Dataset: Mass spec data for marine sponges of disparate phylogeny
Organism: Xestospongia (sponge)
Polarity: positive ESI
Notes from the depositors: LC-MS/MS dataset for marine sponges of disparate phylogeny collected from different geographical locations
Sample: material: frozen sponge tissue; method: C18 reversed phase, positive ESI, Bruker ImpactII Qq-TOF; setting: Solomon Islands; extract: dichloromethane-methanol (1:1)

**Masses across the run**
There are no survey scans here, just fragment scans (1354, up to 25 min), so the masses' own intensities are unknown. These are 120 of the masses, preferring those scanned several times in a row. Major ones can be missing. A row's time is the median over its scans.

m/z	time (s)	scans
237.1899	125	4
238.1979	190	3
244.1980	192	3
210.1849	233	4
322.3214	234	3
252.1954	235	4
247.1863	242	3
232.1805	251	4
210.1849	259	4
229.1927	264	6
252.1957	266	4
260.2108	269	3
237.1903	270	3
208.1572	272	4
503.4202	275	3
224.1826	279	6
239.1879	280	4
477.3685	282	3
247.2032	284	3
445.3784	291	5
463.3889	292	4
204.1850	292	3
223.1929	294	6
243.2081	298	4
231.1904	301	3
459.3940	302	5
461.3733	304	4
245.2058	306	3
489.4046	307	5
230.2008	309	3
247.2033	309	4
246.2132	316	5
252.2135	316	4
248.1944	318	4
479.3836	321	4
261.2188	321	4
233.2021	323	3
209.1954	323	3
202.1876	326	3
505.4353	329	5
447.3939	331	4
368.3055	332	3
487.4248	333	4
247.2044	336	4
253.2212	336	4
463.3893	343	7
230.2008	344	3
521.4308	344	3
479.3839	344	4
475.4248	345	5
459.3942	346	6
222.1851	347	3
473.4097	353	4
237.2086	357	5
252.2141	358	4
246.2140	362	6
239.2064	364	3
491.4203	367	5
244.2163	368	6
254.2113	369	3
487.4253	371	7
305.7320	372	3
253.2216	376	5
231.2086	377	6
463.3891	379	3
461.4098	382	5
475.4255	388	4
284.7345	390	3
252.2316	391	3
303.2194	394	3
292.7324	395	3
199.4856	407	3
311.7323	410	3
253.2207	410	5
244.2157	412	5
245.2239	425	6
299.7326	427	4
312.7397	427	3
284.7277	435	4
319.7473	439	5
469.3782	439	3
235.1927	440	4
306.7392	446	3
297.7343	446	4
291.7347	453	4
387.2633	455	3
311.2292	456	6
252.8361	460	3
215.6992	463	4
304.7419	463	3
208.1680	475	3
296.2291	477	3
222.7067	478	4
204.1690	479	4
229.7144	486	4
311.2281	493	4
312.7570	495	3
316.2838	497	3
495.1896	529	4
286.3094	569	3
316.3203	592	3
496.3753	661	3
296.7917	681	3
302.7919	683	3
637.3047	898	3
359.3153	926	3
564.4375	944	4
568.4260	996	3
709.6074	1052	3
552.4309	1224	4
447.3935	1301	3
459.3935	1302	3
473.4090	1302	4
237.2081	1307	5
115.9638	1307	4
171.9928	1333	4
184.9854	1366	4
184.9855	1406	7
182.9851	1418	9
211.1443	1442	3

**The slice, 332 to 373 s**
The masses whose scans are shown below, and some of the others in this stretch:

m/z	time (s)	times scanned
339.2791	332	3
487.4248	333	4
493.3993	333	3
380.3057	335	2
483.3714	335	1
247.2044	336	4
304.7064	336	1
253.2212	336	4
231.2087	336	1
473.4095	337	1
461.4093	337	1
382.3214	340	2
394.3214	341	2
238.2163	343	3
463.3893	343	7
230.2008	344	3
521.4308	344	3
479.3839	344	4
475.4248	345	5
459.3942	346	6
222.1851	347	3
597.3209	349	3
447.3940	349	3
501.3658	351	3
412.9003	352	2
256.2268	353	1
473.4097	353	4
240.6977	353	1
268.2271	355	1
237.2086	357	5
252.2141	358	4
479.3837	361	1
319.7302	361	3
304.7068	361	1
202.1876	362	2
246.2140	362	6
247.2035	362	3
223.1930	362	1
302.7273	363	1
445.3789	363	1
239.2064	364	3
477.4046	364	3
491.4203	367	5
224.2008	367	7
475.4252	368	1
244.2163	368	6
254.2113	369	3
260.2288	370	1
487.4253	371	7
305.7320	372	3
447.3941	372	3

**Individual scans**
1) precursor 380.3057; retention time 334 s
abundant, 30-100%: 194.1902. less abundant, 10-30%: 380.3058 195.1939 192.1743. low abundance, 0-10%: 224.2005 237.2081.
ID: Ion formula C25H38N3+; adduct and structure open. This ion alone may not settle the call.
Peak assignments: 380.3058 C25H38N3+ (precursor) | 194.1902 C13H24N+ | 192.1743 C13H22N+

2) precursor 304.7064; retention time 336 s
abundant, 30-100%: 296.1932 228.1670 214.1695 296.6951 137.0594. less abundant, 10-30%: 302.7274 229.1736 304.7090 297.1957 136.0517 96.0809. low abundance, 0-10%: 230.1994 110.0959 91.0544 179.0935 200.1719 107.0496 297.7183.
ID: Fragments with one fitting formula: 96.0809 C6H10N+, 91.0544 C7H7+. No confident formula. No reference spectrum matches.

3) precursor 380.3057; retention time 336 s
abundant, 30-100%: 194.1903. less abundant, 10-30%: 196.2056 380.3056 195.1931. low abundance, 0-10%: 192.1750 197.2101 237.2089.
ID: Ion formula C25H38N3+; adduct and structure open. This ion alone may not settle the call.
Peak assignments: 380.3056 C25H38N3+ (precursor) | 196.2056 C13H26N+ | 194.1903 C13H24N+ | 192.1750 C13H22N+

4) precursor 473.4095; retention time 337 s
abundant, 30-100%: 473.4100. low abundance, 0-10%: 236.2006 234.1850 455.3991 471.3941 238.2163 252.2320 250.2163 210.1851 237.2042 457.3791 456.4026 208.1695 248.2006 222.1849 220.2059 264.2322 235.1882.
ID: C30H53N2O2+; most likely C30H52N2O2 as [M+H]+. No structure assigned.
Peak assignments: 473.4100 C30H53N2O2+ (precursor) | 457.3791 C29H49N2O2+ | 455.3991 C30H51N2O+ | 264.2322 C17H30NO+ | 252.2320 C16H30NO+ | 250.2163 C16H28NO+ | 248.2006 C16H26NO+ | 238.2163 C15H28NO+ | 236.2006 C15H26NO+ | 234.1850 C15H24NO+ | 222.1849 C14H24NO+ | 220.2059 C15H26N+ | 210.1851 C13H24NO+ | 208.1695 C13H22NO+
Chance of each structure for C30H52N2O2 [M+H]+: CC1CN2CCCC3CCCCCCC4OC5C(CCCCCC(C1=O)C32)CCCN5CC4C 27% | not listed 73%

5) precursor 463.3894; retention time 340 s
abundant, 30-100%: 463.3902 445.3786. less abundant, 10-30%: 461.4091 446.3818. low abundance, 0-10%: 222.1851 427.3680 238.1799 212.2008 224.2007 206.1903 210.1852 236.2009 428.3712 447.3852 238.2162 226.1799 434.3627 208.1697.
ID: C28H51N2O3+; most likely C28H50N2O3 as [M+H]+. No structure assigned.
Peak assignments: 463.3902 C28H51N2O3+ (precursor) | 445.3786 C28H49N2O2+ | 434.3627 C27H48NO3+ | 427.3680 C28H47N2O+ | 238.2162 C15H28NO+ | 238.1799 C14H24NO2+ | 236.2009 C15H26NO+ | 226.1799 C13H24NO2+ | 224.2007 C14H26NO+ | 222.1851 C14H24NO+ | 212.2008 C13H26NO+ | 210.1852 C13H24NO+ | 206.1903 C14H24N+

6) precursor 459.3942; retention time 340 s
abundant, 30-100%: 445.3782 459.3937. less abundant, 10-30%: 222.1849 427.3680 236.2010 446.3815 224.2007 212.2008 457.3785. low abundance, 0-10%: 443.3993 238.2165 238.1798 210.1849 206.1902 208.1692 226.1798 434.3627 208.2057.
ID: C29H51N2O2+; most likely C29H50N2O2 as [M+H]+. No structure assigned.
Peak assignments: 459.3937 C29H51N2O2+ (precursor) | 445.3782 C28H49N2O2+ | 427.3680 C28H47N2O+ | 238.2165 C15H28NO+ | 238.1798 C14H24NO2+ | 236.2010 C15H26NO+ | 224.2007 C14H26NO+ | 222.1849 C14H24NO+ | 212.2008 C13H26NO+ | 210.1849 C13H24NO+ | 208.1692 C13H22NO+ | 206.1902 C14H24N+

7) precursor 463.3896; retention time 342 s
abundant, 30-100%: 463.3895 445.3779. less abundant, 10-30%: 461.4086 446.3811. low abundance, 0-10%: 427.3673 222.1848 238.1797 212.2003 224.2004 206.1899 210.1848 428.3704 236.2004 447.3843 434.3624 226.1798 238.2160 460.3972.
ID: C28H51N2O3+; most likely C28H50N2O3 as [M+H]+. No structure assigned. Class: Piperidines.
Peak assignments: 463.3895 C28H51N2O3+ (precursor) | 445.3779 C28H49N2O2+ | 434.3624 C27H48NO3+ | 427.3673 C28H47N2O+ | 238.1797 C14H24NO2+ | 236.2004 C15H26NO+ | 226.1798 C13H24NO2+ | 224.2004 C14H26NO+ | 222.1848 C14H24NO+ | 212.2003 C13H26NO+ | 210.1848 C13H24NO+ | 206.1899 C14H24N+

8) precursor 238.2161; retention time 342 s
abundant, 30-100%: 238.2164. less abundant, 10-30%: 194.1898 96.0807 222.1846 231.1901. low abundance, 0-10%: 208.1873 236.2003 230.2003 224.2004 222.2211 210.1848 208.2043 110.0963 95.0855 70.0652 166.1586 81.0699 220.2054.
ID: C15H28NO+; most likely C15H27NO as [M+H]+. No structure assigned.
Peak assignments: 238.2164 C15H28NO+ (precursor) | 224.2004 C14H26NO+ | 222.1846 C14H24NO+ | 220.2054 C15H26N+ | 210.1848 C13H24NO+ | 208.2043 C14H26N+ | 194.1898 C13H24N+ | 166.1586 C11H20N+ | 110.0963 C7H12N+ | 96.0807 C6H10N+ | 95.0855 C7H11+ | 81.0699 C6H9+ | 70.0652 C4H8N+

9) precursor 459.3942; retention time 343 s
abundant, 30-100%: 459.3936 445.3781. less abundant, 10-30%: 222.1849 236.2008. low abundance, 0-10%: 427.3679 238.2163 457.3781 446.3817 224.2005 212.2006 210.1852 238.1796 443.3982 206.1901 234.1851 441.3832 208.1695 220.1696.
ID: C29H51N2O2+; most likely C29H50N2O2 as [M+H]+. No structure assigned.
Peak assignments: 459.3936 C29H51N2O2+ (precursor) | 445.3781 C28H49N2O2+ | 441.3832 C29H49N2O+ | 427.3679 C28H47N2O+ | 238.2163 C15H28NO+ | 238.1796 C14H24NO2+ | 236.2008 C15H26NO+ | 234.1851 C15H24NO+ | 224.2005 C14H26NO+ | 222.1849 C14H24NO+ | 220.1696 C14H22NO+ | 212.2006 C13H26NO+ | 210.1852 C13H24NO+ | 208.1695 C13H22NO+ | 206.1901 C14H24N+

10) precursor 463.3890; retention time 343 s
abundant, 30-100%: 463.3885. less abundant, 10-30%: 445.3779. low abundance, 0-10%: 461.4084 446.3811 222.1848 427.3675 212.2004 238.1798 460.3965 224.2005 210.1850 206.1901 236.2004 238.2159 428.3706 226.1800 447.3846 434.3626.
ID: C28H51N2O3+; most likely C28H50N2O3 as [M+H]+. No structure assigned.
Peak assignments: 463.3885 C28H51N2O3+ (precursor) | 445.3779 C28H49N2O2+ | 427.3675 C28H47N2O+ | 238.2159 C15H28NO+ | 238.1798 C14H24NO2+ | 236.2004 C15H26NO+ | 226.1800 C13H24NO2+ | 224.2005 C14H26NO+ | 222.1848 C14H24NO+ | 212.2004 C13H26NO+ | 210.1850 C13H24NO+ | 206.1901 C14H24N+

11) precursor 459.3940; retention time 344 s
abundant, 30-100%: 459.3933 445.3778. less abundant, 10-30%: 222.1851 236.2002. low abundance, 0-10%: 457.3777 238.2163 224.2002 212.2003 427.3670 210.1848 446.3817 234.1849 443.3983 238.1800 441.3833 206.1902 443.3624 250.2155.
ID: Ion formula C29H51N2O2+; adduct and structure open.
Peak assignments: 459.3933 C29H51N2O2+ (precursor) | 445.3778 C28H49N2O2+ | 443.3624 C28H47N2O2+ | 441.3833 C29H49N2O+ | 427.3670 C28H47N2O+ | 250.2155 C16H28NO+ | 238.2163 C15H28NO+ | 238.1800 C14H24NO2+ | 236.2002 C15H26NO+ | 234.1849 C15H24NO+ | 224.2002 C14H26NO+ | 222.1851 C14H24NO+ | 212.2003 C13H26NO+ | 210.1848 C13H24NO+ | 206.1902 C14H24N+

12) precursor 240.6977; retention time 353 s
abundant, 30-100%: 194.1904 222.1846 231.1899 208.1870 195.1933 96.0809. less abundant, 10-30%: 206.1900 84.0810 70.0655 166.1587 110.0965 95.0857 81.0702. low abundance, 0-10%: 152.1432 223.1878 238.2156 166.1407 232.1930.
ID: No confident formula. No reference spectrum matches.

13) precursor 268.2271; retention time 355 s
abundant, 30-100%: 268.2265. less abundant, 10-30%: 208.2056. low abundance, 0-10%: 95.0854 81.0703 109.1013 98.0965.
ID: Ion formula C16H30NO2+; adduct and structure open.
Peak assignments: 268.2265 C16H30NO2+ (precursor) | 208.2056 C14H26N+ | 109.1013 C8H13+ | 98.0965 C6H12N+ | 95.0854 C7H11+ | 81.0703 C6H9+

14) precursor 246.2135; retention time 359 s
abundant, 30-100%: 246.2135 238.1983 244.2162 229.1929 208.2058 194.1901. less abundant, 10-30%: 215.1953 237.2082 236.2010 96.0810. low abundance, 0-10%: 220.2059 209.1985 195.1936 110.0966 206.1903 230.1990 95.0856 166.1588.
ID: No confident formula. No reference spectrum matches.

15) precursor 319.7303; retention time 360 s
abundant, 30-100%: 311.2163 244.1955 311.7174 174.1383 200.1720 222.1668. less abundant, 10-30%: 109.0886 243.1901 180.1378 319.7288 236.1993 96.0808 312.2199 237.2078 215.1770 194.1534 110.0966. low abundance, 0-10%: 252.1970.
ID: Fragments with one fitting formula: 110.0966 C7H12N+, 96.0808 C6H10N+. No confident formula. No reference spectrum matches.

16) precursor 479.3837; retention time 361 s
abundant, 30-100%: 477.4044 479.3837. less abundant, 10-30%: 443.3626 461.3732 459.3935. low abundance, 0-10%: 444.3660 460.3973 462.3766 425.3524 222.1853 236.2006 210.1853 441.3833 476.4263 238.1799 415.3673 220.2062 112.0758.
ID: C28H51N2O4+; most likely C28H50N2O4 as [M+H]+. No structure assigned.

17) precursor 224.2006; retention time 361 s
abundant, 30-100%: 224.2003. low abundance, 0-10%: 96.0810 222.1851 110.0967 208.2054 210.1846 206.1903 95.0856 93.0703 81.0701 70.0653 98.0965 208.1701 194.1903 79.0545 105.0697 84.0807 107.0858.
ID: Ion formula C14H26NO+; adduct and structure open.
Peak assignments: 224.2003 C14H26NO+ (precursor) | 210.1846 C13H24NO+ | 208.1701 C13H22NO+ | 206.1903 C14H24N+ | 194.1903 C13H24N+ | 110.0967 C7H12N+ | 107.0858 C8H11+ | 105.0697 C8H9+ | 98.0965 C6H12N+ | 96.0810 C6H10N+ | 95.0856 C7H11+ | 93.0703 C7H9+ | 84.0807 C5H10N+ | 81.0701 C6H9+ | 79.0545 C6H7+ | 70.0653 C4H8N+

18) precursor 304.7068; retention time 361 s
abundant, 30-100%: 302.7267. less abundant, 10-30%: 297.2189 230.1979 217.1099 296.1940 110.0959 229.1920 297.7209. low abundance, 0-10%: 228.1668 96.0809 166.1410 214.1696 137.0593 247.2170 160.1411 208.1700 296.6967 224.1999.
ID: Fragments with one fitting formula: 96.0809 C6H10N+. No confident formula. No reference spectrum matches.

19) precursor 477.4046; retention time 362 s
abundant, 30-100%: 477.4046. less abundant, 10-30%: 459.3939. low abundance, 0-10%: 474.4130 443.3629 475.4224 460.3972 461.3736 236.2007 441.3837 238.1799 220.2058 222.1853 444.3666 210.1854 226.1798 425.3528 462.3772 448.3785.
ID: C29H53N2O3+; most likely C29H52N2O3 as [M+H]+. No structure assigned.
Peak assignments: 477.4046 C29H53N2O3+ (precursor) | 461.3736 C28H49N2O3+ | 459.3939 C29H51N2O2+ | 448.3785 C28H50NO3+ | 443.3629 C28H47N2O2+ | 441.3837 C29H49N2O+ | 425.3528 C28H45N2O+ | 238.1799 C14H24NO2+ | 236.2007 C15H26NO+ | 226.1798 C13H24NO2+ | 222.1853 C14H24NO+ | 220.2058 C15H26N+ | 210.1854 C13H24NO+

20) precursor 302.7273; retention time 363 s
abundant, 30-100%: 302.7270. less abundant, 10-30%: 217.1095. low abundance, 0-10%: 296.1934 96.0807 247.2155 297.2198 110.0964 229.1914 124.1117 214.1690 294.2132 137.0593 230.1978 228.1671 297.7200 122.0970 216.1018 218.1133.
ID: Fragments with one fitting formula: 96.0807 C6H10N+. No confident formula. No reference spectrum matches.

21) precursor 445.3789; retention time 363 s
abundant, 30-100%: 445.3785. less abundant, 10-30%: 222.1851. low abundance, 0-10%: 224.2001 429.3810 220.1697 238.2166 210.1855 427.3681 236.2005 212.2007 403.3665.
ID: Best ion formula, uncertain: C28H49N2O2+. Possibly formed in the source.
Peak assignments: 445.3785 C28H49N2O2+ (precursor) | 427.3681 C28H47N2O+ | 403.3665 C26H47N2O+ | 238.2166 C15H28NO+ | 236.2005 C15H26NO+ | 224.2001 C14H26NO+ | 222.1851 C14H24NO+ | 220.1697 C14H22NO+ | 212.2007 C13H26NO+ | 210.1855 C13H24NO+

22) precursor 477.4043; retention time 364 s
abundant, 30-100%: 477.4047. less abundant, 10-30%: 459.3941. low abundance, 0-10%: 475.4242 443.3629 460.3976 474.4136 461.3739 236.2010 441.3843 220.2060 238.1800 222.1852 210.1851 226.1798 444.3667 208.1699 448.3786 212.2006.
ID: C29H53N2O3+; most likely C29H52N2O3 as [M+H]+. No structure assigned.
Peak assignments: 477.4047 C29H53N2O3+ (precursor) | 461.3739 C28H49N2O3+ | 459.3941 C29H51N2O2+ | 448.3786 C28H50NO3+ | 443.3629 C28H47N2O2+ | 441.3843 C29H49N2O+ | 238.1800 C14H24NO2+ | 236.2010 C15H26NO+ | 226.1798 C13H24NO2+ | 222.1852 C14H24NO+ | 220.2060 C15H26N+ | 212.2006 C13H26NO+ | 210.1851 C13H24NO+ | 208.1699 C13H22NO+

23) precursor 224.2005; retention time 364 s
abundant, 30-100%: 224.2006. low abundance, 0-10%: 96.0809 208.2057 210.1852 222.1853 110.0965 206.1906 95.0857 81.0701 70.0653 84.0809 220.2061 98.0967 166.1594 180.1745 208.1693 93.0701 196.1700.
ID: Ion formula C14H26NO+; adduct and structure open.
Peak assignments: 224.2006 C14H26NO+ (precursor) | 210.1852 C13H24NO+ | 208.1693 C13H22NO+ | 206.1906 C14H24N+ | 196.1700 C12H22NO+ | 180.1745 C12H22N+ | 166.1594 C11H20N+ | 110.0965 C7H12N+ | 98.0967 C6H12N+ | 96.0809 C6H10N+ | 95.0857 C7H11+ | 93.0701 C7H9+ | 84.0809 C5H10N+ | 81.0701 C6H9+ | 70.0653 C4H8N+

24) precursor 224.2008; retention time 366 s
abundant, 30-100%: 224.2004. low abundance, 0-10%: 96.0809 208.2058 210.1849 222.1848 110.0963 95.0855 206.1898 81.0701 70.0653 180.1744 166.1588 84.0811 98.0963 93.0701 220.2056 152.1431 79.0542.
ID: Ion formula C14H26NO+; adduct and structure open.
Peak assignments: 224.2004 C14H26NO+ (precursor) | 210.1849 C13H24NO+ | 206.1898 C14H24N+ | 180.1744 C12H22N+ | 166.1588 C11H20N+ | 152.1431 C10H18N+ | 110.0963 C7H12N+ | 98.0963 C6H12N+ | 96.0809 C6H10N+ | 95.0855 C7H11+ | 93.0701 C7H9+ | 84.0811 C5H10N+ | 81.0701 C6H9+ | 79.0542 C6H7+ | 70.0653 C4H8N+

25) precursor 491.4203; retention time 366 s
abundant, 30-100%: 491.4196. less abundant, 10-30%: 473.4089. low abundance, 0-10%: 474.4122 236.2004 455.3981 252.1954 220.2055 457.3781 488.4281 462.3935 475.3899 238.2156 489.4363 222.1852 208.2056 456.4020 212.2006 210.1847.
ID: C30H55N2O3+; most likely C30H54N2O3 as [M+H]+. No structure assigned.
Peak assignments: 491.4196 C30H55N2O3+ (precursor) | 475.3899 C29H51N2O3+ | 473.4089 C30H53N2O2+ | 462.3935 C29H52NO3+ | 457.3781 C29H49N2O2+ | 455.3981 C30H51N2O+ | 252.1954 C15H26NO2+ | 238.2156 C15H28NO+ | 236.2004 C15H26NO+ | 222.1852 C14H24NO+ | 220.2055 C15H26N+ | 212.2006 C13H26NO+ | 210.1847 C13H24NO+ | 208.2056 C14H26N+

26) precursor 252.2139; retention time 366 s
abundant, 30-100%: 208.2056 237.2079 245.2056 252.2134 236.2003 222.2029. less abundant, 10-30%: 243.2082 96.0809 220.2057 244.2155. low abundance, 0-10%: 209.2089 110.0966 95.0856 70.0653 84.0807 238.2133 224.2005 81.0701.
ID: Mass differences fit CH2O to 222.2029. No confident formula. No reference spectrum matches.

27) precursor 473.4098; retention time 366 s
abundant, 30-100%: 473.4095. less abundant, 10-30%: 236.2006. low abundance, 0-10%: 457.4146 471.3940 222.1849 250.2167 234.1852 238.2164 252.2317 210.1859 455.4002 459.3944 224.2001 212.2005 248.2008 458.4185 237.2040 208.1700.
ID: C30H53N2O2+; most likely C30H52N2O2 as [M+H]+. No structure assigned.
Peak assignments: 473.4095 C30H53N2O2+ (precursor) | 459.3944 C29H51N2O2+ | 455.4002 C30H51N2O+ | 252.2317 C16H30NO+ | 250.2167 C16H28NO+ | 248.2008 C16H26NO+ | 238.2164 C15H28NO+ | 236.2006 C15H26NO+ | 234.1852 C15H24NO+ | 224.2001 C14H26NO+ | 222.1849 C14H24NO+ | 212.2005 C13H26NO+ | 210.1859 C13H24NO+ | 208.1700 C13H22NO+
Chance of each structure for C30H52N2O2 [M+H]+: CC1CN2CCCC3CCCCCCC4OC5C(CCCCCC(C1=O)C32)CCCN5CC4C 26% | not listed 74%

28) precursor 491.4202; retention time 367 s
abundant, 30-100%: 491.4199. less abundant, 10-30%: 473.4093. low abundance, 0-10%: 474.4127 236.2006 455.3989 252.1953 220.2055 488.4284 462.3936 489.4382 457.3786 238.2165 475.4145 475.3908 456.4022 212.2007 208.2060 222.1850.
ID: C30H55N2O3+; most likely C30H54N2O3 as [M+H]+. No structure assigned.
Peak assignments: 491.4199 C30H55N2O3+ (precursor) | 475.3908 C29H51N2O3+ | 473.4093 C30H53N2O2+ | 462.3936 C29H52NO3+ | 457.3786 C29H49N2O2+ | 455.3989 C30H51N2O+ | 252.1953 C15H26NO2+ | 238.2165 C15H28NO+ | 236.2006 C15H26NO+ | 222.1850 C14H24NO+ | 220.2055 C15H26N+ | 212.2007 C13H26NO+ | 208.2060 C14H26N+

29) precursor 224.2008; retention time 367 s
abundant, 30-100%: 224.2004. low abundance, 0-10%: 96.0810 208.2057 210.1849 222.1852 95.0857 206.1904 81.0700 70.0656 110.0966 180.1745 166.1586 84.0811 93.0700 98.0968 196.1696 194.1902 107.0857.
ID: Ion formula C14H26NO+; adduct and structure open.
Peak assignments: 224.2004 C14H26NO+ (precursor) | 210.1849 C13H24NO+ | 206.1904 C14H24N+ | 196.1696 C12H22NO+ | 194.1902 C13H24N+ | 180.1745 C12H22N+ | 166.1586 C11H20N+ | 110.0966 C7H12N+ | 107.0857 C8H11+ | 98.0968 C6H12N+ | 96.0810 C6H10N+ | 95.0857 C7H11+ | 93.0700 C7H9+ | 84.0811 C5H10N+ | 81.0700 C6H9+ | 70.0656 C4H8N+

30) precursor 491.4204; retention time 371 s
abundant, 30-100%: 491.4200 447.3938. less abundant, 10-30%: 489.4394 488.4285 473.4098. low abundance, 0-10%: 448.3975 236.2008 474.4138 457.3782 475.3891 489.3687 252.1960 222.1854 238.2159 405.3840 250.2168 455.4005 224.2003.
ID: C30H55N2O3+; most likely C30H54N2O3 as [M+H]+. No structure assigned.
Peak assignments: 491.4200 C30H55N2O3+ (precursor) | 475.3891 C29H51N2O3+ | 473.4098 C30H53N2O2+ | 457.3782 C29H49N2O2+ | 455.4005 C30H51N2O+ | 447.3938 C28H51N2O2+ | 405.3840 C26H49N2O+ | 252.1960 C15H26NO2+ | 250.2168 C16H28NO+ | 238.2159 C15H28NO+ | 236.2008 C15H26NO+ | 224.2003 C14H26NO+ | 222.1854 C14H24NO+

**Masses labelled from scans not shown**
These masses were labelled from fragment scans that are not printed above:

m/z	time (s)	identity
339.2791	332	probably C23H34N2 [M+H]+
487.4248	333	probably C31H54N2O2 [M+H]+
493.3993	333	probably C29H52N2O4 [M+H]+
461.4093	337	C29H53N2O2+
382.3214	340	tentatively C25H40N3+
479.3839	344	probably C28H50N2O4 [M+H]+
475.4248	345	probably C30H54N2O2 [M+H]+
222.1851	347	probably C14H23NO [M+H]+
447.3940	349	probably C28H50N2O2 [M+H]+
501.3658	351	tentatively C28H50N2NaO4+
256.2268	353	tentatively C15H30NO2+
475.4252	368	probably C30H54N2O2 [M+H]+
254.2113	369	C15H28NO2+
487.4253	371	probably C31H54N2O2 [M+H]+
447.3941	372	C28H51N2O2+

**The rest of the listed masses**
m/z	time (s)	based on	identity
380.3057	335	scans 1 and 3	probably C25H38N3+
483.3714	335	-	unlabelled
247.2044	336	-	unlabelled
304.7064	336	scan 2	unlabelled
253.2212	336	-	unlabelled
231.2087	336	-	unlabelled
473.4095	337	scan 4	probably C30H52N2O2 [M+H]+
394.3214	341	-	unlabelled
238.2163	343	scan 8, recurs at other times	probably C15H27NO [M+H]+ (perhaps background, or a peak's tail)
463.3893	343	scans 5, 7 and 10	probably C28H50N2O3 [M+H]+
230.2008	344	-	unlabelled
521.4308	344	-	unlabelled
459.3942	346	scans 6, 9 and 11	probably C29H50N2O2 [M+H]+
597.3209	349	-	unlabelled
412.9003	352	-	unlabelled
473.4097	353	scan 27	probably C30H52N2O2 [M+H]+
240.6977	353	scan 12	unlabelled
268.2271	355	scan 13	C16H30NO2+
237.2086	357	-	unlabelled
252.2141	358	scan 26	unlabelled
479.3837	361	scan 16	probably C28H50N2O4 [M+H]+
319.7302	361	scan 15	unlabelled
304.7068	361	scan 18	unlabelled
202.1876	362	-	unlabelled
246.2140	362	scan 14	unlabelled
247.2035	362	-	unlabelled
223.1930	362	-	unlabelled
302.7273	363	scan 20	unlabelled
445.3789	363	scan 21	tentatively C28H49N2O2+
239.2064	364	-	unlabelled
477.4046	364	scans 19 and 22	probably C29H52N2O3 [M+H]+
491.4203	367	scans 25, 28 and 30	probably C30H54N2O3 [M+H]+
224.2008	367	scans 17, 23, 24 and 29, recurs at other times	C14H26NO+ (perhaps background, or a peak's tail)
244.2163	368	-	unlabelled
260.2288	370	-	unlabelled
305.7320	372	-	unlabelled